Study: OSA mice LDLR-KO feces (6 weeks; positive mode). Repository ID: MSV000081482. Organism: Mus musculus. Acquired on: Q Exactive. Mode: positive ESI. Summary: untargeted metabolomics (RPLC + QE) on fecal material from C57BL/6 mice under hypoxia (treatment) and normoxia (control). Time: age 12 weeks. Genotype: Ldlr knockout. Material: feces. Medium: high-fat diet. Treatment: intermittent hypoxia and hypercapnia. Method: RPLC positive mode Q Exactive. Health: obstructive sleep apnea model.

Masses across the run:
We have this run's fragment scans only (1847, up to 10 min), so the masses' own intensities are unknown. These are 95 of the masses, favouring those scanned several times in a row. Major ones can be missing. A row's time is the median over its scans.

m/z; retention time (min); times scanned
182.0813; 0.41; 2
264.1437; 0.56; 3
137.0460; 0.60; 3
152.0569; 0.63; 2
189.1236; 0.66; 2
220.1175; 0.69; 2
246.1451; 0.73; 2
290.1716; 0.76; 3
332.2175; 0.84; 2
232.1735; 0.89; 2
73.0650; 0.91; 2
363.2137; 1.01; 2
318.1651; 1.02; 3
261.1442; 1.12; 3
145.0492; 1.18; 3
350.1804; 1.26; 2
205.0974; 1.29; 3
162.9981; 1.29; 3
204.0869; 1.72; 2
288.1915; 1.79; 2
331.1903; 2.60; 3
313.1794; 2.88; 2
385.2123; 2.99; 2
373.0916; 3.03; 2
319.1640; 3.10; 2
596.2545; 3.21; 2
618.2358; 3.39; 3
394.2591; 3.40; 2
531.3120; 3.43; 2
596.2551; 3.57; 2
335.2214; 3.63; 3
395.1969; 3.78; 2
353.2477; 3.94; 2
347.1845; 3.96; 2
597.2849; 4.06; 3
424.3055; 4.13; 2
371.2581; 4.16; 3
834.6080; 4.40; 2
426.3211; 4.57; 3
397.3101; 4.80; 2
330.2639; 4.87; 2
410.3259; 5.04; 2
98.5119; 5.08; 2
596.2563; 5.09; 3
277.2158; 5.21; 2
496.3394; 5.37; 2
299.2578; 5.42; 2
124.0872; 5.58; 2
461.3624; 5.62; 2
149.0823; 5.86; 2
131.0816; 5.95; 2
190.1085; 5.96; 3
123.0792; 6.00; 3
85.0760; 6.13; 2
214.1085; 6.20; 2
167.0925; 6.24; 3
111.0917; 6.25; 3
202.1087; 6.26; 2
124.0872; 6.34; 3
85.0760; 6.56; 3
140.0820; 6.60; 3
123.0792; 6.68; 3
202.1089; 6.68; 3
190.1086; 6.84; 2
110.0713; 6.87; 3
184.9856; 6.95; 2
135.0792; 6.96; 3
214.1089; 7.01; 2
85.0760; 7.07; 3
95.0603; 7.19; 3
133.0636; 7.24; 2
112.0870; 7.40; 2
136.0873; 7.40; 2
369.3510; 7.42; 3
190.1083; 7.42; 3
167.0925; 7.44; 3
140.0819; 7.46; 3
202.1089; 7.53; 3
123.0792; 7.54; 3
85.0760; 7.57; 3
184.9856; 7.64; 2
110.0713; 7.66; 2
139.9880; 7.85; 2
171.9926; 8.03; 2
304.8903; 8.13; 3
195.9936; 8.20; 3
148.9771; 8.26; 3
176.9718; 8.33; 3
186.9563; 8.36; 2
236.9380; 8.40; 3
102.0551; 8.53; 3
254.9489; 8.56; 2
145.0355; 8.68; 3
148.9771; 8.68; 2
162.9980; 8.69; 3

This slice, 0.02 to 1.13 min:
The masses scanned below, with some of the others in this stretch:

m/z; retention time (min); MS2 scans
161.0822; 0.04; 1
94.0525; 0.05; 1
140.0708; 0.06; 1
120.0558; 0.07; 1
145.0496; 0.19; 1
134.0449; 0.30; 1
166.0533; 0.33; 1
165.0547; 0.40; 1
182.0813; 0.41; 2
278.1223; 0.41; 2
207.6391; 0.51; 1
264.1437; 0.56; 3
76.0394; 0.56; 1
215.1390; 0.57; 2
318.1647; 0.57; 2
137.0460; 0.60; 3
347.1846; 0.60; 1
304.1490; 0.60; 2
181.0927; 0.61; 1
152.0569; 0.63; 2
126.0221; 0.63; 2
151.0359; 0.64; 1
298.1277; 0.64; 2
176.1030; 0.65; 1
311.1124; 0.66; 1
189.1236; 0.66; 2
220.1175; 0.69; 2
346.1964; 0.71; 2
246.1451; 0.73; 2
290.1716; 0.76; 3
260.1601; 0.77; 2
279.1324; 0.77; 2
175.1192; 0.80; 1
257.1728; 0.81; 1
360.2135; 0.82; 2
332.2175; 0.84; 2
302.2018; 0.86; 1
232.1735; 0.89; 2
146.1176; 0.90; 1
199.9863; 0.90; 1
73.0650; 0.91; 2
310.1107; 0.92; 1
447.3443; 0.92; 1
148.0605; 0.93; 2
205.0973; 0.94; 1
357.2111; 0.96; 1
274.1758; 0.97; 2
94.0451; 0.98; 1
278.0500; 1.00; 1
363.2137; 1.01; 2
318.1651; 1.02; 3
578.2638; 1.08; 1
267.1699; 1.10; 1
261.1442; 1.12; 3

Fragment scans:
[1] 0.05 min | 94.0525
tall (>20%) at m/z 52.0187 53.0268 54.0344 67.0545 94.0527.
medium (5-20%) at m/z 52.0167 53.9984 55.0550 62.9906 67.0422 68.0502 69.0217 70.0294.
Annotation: Neutral losses: HCN to 67.0422. Small ions: 54.0344 C3H4N+, 52.0187 C3H2N+.

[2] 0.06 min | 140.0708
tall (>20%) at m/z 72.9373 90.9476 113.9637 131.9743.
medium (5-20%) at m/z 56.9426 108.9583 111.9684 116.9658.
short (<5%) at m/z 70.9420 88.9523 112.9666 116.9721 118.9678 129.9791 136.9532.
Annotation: Reads as inorganic or metal-containing ion.

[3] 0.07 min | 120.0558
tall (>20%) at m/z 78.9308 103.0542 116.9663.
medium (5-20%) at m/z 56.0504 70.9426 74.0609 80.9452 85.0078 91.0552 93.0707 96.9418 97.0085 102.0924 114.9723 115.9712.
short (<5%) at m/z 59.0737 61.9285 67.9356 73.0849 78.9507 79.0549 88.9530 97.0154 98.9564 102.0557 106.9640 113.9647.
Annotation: Tentative composition C6H6N3+. A better scan would help confirm this. Much of the strong signal is not assigned to this ion.

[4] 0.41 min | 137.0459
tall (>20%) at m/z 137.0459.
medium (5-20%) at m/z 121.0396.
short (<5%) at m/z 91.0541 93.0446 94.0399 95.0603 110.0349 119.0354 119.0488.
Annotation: Ion C5H5N4O+, likely [M+H]+ of C5H4N4O; structure open.

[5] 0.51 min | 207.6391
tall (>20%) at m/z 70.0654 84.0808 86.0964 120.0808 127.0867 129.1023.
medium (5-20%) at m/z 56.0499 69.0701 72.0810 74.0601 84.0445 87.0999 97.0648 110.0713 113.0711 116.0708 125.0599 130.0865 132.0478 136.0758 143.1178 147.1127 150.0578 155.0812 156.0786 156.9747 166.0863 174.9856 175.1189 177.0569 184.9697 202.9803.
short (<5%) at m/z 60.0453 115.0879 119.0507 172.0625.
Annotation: Unknown.

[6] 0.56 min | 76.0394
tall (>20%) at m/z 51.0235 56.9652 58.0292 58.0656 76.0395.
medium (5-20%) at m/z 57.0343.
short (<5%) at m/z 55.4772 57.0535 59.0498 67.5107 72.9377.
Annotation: Composition C2H6NO2+; not identified further. May be an in-source fragment. Much of the strong signal is not assigned to this ion.

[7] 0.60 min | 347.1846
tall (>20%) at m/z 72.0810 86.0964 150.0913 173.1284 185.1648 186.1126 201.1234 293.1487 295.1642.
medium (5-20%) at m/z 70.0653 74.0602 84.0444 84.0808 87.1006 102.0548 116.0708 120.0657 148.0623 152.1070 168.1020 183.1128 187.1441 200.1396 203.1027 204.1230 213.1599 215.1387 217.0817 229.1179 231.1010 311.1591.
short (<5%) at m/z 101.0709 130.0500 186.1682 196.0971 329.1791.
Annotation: Small ions: 120.0657 C4H10NO3+, 116.0708 C5H10NO2+, 102.0548 C4H8NO2+, 86.0964 C5H12N+, 84.0808 C5H10N+, 84.0444 C4H6NO+, 74.0602 C3H8NO+, 72.0810 C4H10N+, 70.0653 C4H8N+.

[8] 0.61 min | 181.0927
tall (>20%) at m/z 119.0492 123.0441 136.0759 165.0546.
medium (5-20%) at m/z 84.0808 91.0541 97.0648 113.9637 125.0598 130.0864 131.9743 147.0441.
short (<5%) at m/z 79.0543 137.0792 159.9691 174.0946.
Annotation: No annotation.

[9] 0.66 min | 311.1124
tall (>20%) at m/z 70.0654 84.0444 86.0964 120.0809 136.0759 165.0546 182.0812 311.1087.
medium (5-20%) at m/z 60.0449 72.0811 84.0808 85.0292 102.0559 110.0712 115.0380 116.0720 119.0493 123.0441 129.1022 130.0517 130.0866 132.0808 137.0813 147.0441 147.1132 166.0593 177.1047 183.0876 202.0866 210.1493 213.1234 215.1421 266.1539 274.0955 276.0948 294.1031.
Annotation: Neutral losses: C6H10O4 to 165.0546. Small ions: 132.0808 C9H10N+, 120.0809 C8H10N+, 102.0559 C4H8NO2+, 86.0964 C5H12N+, 85.0292 C4H5O2+, 84.0808 C5H10N+, 84.0444 C4H6NO+, 72.0811 C4H10N+, 70.0654 C4H8N+, 60.0449 C2H6NO+.

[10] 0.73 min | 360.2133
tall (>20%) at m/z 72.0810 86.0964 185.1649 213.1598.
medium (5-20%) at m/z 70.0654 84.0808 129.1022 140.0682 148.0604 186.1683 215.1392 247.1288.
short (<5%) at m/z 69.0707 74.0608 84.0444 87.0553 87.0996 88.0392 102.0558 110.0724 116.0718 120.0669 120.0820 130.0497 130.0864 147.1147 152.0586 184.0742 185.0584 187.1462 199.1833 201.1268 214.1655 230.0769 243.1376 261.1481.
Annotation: [M+H]+ of C16H29N3O6; a weak lead is Leu-Val-Glu, CC(C)CC(N)C(=O)NC(C(=O)NC(CCC(=O)O)C(=O)O)C(C)C or something close to it.
Chance of each structure for C16H29N3O6 [M+H]+:
- Leu-Val-Glu, CC(C)CC(N)C(=O)NC(C(=O)NC(CCC(=O)O)C(=O)O)C(C)C 8%
- Val-Leu-Glu, CC(C)CC(NC(=O)C(N)C(C)C)C(=O)NC(CCC(=O)O)C(=O)O 6%
- something else 86%
Peak formulas, by exact mass:
- 247.1288 C10H19N2O5+ (loss of C6H11NO)
- 215.1392 C10H19N2O3+ (loss of C6H11NO3)
- 213.1598 C11H21N2O2+ (loss of C5H9NO4)
- 185.1649 C10H21N2O+ (loss of C6H9NO5)
- 148.0604 C5H10NO4+
- 130.0864 C6H12NO2+
- 130.0497 C5H8NO3+
- 129.1022 C6H13N2O+
- 86.0964 C5H12N+
- 84.0808 C5H10N+
- 72.0810 C4H10N+
- 70.0654 C4H8N+

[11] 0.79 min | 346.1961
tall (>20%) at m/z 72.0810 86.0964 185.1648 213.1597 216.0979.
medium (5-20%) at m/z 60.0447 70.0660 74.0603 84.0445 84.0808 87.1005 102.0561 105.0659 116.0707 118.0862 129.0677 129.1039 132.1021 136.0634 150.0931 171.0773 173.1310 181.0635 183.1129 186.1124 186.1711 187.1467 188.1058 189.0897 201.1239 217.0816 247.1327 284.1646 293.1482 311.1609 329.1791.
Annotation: Ion C15H28N3O6+, likely [M+H]+ of C15H27N3O6; structure open.
Chance of each structure for C15H27N3O6 [M+H]+:
- Val-Leu-Asp, CC(C)CC(NC(=O)C(N)C(C)C)C(=O)NC(CC(=O)O)C(=O)O 11%
- Val-Ile-Asp, CCC(C)C(NC(=O)C(N)C(C)C)C(=O)NC(CC(=O)O)C(=O)O 5%
- Leu-Val-Asp, CC(C)CC(N)C(=O)NC(C(=O)NC(CC(=O)O)C(=O)O)C(C)C 3%
- something else 81%
Peak formulas, by exact mass:
- 311.1609 C15H23N2O5+ (loss of H2O + NH3)
- 293.1482 C15H21N2O4+ (loss of 2 H2O + NH3)
- 217.0816 C8H13N2O5+ (loss of C7H15NO)
- 216.0979 C8H14N3O4+ (loss of C7H14O2)
- 213.1597 C11H21N2O2+ (loss of C4H7NO4)
- 201.1239 C9H17N2O3+ (loss of C6H11NO3)
- 188.1058 C12H14NO+
- 187.1467 C14H19+
- 186.1124 C9H16NO3+ (loss of C6H12N2O3)
- 185.1648 C10H21N2O+ (loss of C5H7NO5)
- 183.1129 C9H15N2O2+ (loss of C6H13NO4)
- 171.0773 C7H11N2O3+ (loss of C8H17NO3)
- 132.1021 C6H14NO2+
- 118.0862 C5H12NO2+
- 116.0707 C5H10NO2+
- 105.0659 C3H9N2O2+
- 102.0561 C4H8NO2+
- 86.0964 C5H12N+
- 84.0808 C5H10N+
- 84.0445 C4H6NO+
- 74.0603 C3H8NO+
- 72.0810 C4H10N+
- 70.0660 C4H8N+
- 60.0447 C2H6NO+

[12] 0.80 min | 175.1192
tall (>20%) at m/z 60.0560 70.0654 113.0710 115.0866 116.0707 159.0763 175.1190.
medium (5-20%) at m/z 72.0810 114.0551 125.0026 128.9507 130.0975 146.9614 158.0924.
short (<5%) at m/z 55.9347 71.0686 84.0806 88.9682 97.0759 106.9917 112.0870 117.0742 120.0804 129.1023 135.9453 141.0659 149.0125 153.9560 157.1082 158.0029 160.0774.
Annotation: Composition C6H15N4O2+; not identified further.
Peak formulas, by exact mass:
- 175.1190 C6H15N4O2+ (precursor)
- 158.0924 C6H12N3O2+ (loss of NH3)
- 130.0975 C5H12N3O+ (loss of CH3NO)
- 116.0707 C5H10NO2+ (loss of CH5N3)
- 115.0866 C5H11N2O+ (loss of CH4N2O)
- 114.0551 C5H8NO2+ (loss of CH7N3)
- 113.0710 C5H9N2O+ (loss of CH6N2O)
- 112.0870 C5H10N3+ (loss of CH5NO2)
- 72.0810 C4H10N+ (loss of C2H5N3O2)
- 70.0654 C4H8N+ (loss of C2H7N3O2)

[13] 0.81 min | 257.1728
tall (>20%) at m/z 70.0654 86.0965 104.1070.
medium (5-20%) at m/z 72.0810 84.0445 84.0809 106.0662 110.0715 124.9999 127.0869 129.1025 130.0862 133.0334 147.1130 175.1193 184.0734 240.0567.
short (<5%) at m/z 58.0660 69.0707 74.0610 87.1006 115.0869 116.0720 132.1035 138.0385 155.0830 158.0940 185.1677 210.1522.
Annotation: Small ions: 106.0662 C7H8N+, 104.1070 C5H14NO+, 86.0965 C5H12N+, 84.0809 C5H10N+, 72.0810 C4H10N+, 70.0654 C4H8N+.

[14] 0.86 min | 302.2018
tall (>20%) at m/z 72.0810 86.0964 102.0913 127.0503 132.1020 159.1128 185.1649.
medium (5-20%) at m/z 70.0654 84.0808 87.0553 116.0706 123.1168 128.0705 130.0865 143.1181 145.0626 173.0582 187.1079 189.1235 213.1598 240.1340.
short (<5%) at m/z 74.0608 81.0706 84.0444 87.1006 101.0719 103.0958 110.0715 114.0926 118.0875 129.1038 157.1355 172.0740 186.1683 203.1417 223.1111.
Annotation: Small ions: 123.1168 C9H15+, 87.0553 C3H7N2O+, 86.0964 C5H12N+, 84.0808 C5H10N+, 72.0810 C4H10N+, 70.0654 C4H8N+.

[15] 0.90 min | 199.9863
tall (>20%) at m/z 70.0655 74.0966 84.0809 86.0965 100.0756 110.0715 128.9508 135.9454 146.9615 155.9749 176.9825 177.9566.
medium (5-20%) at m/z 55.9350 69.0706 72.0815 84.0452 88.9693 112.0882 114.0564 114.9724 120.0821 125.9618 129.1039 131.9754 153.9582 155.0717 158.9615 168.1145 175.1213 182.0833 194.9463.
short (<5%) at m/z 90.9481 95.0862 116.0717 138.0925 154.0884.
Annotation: Reads as inorganic or metal-containing ion. A better scan would help confirm this.

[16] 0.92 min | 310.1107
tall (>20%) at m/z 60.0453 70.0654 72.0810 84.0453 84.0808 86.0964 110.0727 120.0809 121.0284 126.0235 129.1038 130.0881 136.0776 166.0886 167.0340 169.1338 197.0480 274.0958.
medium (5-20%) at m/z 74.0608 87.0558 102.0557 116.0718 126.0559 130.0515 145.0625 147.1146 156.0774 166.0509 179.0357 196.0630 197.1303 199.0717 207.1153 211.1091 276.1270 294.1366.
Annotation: [M+H]+ of C11H19NO9; probably N-acetylneuraminate, CC(=O)NC1C(O)CC(O)(C(=O)O)OC1C(O)C(O)CO or a near isomer.
Chance of each structure for C11H19NO9 [M+H]+:
- N-acetylneuraminate, CC(=O)NC1C(O)CC(O)(C(=O)O)OC1C(O)C(O)CO 42%
- Aceneuramic acid, CC(=O)NC(C(O)CC(=O)C(=O)O)C(O)C(O)C(O)CO 17%
- CC(=O)NC(C(O)C(O)CO)C1OC(O)(C(=O)O)CC1O 8%
- CC(=O)NC1C(O)CC2(OC1C(O)C(O)CO)OC2(O)O 7%
- CC(=O)NC1C(C(=O)O)OC(C(O)C(O)CO)C(O)C1O 4%
- something else 22%
Peak formulas, by exact mass:
- 167.0340 C8H7O4+
- 166.0509 C8H8NO3+
- 126.0559 C6H8NO2+ (loss of C5H12O7)
- 121.0284 C7H5O2+
- 120.0809 C8H10N+
- 116.0718 C5H10NO2+ (loss of C6H10O7)
- 102.0557 C4H8NO2+
- 86.0964 C5H12N+
- 84.0808 C5H10N+
- 84.0453 C4H6NO+
- 74.0608 C3H8NO+
- 72.0810 C4H10N+
- 70.0654 C4H8N+
- 60.0453 C2H6NO+

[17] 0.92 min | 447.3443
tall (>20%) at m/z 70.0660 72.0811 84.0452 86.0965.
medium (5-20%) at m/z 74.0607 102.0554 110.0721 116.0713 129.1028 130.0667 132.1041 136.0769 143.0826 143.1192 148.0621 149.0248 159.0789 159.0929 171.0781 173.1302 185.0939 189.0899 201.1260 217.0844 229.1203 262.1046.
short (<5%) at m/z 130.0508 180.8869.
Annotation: Small ions: 143.1192 C7H15N2O+, 136.0769 C8H10NO+, 116.0713 C5H10NO2+, 102.0554 C4H8NO2+, 86.0965 C5H12N+, 84.0452 C4H6NO+, 74.0607 C3H8NO+, 72.0811 C4H10N+, 70.0660 C4H8N+.

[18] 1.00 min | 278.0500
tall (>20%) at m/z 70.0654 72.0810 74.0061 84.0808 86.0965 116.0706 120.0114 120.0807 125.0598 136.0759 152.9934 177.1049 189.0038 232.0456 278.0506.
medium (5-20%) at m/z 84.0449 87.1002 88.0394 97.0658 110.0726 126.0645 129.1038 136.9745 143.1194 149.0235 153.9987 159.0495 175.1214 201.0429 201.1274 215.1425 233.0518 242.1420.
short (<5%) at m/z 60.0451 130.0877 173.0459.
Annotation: Ion C10H16NO4S2+, likely [M+H]+ of C10H15NO4S2; structure open.
Chance of each structure for C10H15NO4S2 [M+H]+:
- NC(CSSCC1C(=O)CCCC1=O)C(=O)O (in silico) 15%
- something else 85%
Peak formulas, by exact mass:
- 278.0506 C10H16NO4S2+ (precursor)
- 232.0456 C9H14NO2S2+ (loss of CH2O2)
- 189.0038 C7H9O2S2+ (loss of C3H7NO2)
- 173.0459 C8H13S2+ (loss of C2H3NO4)
- 153.9987 C3H8NO2S2+ (loss of C7H8O2)
- 149.0235 C8H5O3+
- 136.0759 C8H10NO+ (loss of C2H6O3S2)
- 125.0598 C7H9O2+ (loss of C3H7NO2S2)
- 120.0807 C8H10N+ (loss of C2H6O4S2)
- 120.0114 C3H6NO2S+ (loss of C7H10O2S)
- 116.0706 C5H10NO2+ (loss of C5H6O2S2)
- 97.0658 C6H9O+ (loss of C4H7NO3S2)
- 88.0394 C3H6NO2+ (loss of C7H10O2S2)
- 86.0965 C5H12N+ (loss of C5H4O4S2)
- 84.0808 C5H10N+ (loss of C5H6O4S2)
- 84.0449 C4H6NO+ (loss of C6H10O3S2)
- 74.0061 C2H4NS+
- 72.0810 C4H10N+
- 70.0654 C4H8N+
- 60.0451 C2H6NO+

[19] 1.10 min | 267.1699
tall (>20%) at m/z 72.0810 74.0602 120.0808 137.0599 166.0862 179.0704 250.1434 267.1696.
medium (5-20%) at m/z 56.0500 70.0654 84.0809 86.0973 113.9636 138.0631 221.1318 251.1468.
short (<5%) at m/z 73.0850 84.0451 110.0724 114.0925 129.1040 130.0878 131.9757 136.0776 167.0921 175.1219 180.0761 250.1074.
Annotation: [M+H]+ of C14H22N2O3; best candidate, uncertain: COc1cc(CCC(=O)NCCCCN)ccc1O. Likely class: Phenols.
Chance of each structure for C14H22N2O3 [M+H]+:
- COc1cc(CCC(=O)NCCCCN)ccc1O 51%
- COc1ccc(CCC(=O)NCCCCN)cc1O (in silico) 4%
- something else 45%
Peak formulas, by exact mass:
- 267.1696 C14H23N2O3+ (precursor)
- 250.1434 C14H20NO3+ (loss of NH3)
- 179.0704 C10H11O3+ (loss of C4H12N2)
- 175.1219 C11H15N2+ (loss of C3H8O3)
- 166.0862 C9H12NO2+ (loss of C5H11NO)
- 137.0599 C8H9O2+ (loss of C6H14N2O)
- 120.0808 C8H10N+ (loss of C6H13NO3)
- 86.0973 C5H12N+ (loss of C9H11NO3)
- 84.0809 C5H10N+ (loss of C9H13NO3)
- 74.0602 C3H8NO+ (loss of C11H15NO2)
- 72.0810 C4H10N+ (loss of C10H13NO3)
- 70.0654 C4H8N+ (loss of C10H15NO3)
- 56.0500 C3H6N+

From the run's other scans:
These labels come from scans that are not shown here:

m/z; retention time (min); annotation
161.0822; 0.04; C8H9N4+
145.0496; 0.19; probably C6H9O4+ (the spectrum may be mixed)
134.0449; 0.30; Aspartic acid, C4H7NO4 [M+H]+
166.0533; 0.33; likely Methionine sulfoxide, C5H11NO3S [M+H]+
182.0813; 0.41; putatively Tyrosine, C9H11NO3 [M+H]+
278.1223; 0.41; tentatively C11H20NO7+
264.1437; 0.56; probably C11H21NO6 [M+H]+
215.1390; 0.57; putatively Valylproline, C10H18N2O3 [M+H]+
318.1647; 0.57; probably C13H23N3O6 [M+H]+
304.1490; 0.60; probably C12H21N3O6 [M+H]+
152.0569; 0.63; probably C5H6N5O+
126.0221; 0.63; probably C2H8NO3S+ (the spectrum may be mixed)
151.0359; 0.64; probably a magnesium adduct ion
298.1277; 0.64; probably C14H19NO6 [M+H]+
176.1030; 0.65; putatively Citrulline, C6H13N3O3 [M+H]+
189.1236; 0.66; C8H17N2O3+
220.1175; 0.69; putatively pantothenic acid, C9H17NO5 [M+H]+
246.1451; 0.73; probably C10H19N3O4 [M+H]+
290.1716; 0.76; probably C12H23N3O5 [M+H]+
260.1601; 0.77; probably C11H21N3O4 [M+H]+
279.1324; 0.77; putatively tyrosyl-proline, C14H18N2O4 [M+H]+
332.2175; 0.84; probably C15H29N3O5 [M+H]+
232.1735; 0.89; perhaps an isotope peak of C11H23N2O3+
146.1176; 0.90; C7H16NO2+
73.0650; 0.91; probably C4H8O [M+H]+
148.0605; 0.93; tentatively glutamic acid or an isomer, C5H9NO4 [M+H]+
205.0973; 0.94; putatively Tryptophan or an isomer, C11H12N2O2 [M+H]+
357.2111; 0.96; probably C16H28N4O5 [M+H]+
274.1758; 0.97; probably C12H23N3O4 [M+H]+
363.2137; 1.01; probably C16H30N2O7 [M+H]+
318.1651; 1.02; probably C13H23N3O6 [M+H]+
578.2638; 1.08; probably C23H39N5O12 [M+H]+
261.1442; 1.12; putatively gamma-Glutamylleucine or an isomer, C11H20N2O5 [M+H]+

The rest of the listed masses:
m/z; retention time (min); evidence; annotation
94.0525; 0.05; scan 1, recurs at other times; not assigned (perhaps background, or a peak's tail)
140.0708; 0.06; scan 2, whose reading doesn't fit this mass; not assigned
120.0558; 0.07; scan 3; tentatively C6H6N3+ (the spectrum may be mixed)
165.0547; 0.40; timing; probably [M+H-NH3]+ of the molecule that gives 182.0813 (putatively Tyrosine)
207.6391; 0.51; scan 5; not assigned
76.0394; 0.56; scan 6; probably C2H6NO2+ (the spectrum may be mixed)
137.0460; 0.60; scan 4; probably C5H4N4O [M+H]+
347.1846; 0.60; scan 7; not assigned
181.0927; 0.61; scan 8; not assigned
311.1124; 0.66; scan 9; not assigned
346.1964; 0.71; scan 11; probably C15H27N3O6 [M+H]+
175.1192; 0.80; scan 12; C6H15N4O2+
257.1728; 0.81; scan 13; not assigned
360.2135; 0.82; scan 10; tentatively Leu-Val-Glu or an isomer, C16H29N3O6 [M+H]+
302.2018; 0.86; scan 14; not assigned
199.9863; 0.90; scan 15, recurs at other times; probably an inorganic or metal-containing ion (perhaps background, or a peak's tail)
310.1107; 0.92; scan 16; likely N-acetylneuraminate or an isomer, C11H19NO9 [M+H]+
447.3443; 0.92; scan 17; not assigned
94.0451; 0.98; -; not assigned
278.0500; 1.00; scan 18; probably C10H15NO4S2 [M+H]+
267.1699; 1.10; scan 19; tentatively COc1cc(CCC(=O)NCCCCN)ccc1O, C14H22N2O3 [M+H]+

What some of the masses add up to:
- At 0.41 min, 2 masses probably come from one molecule, putatively Tyrosine (C9H11NO3): 182.0813 [M+H]+ and 165.0547 [M+H-NH3]+.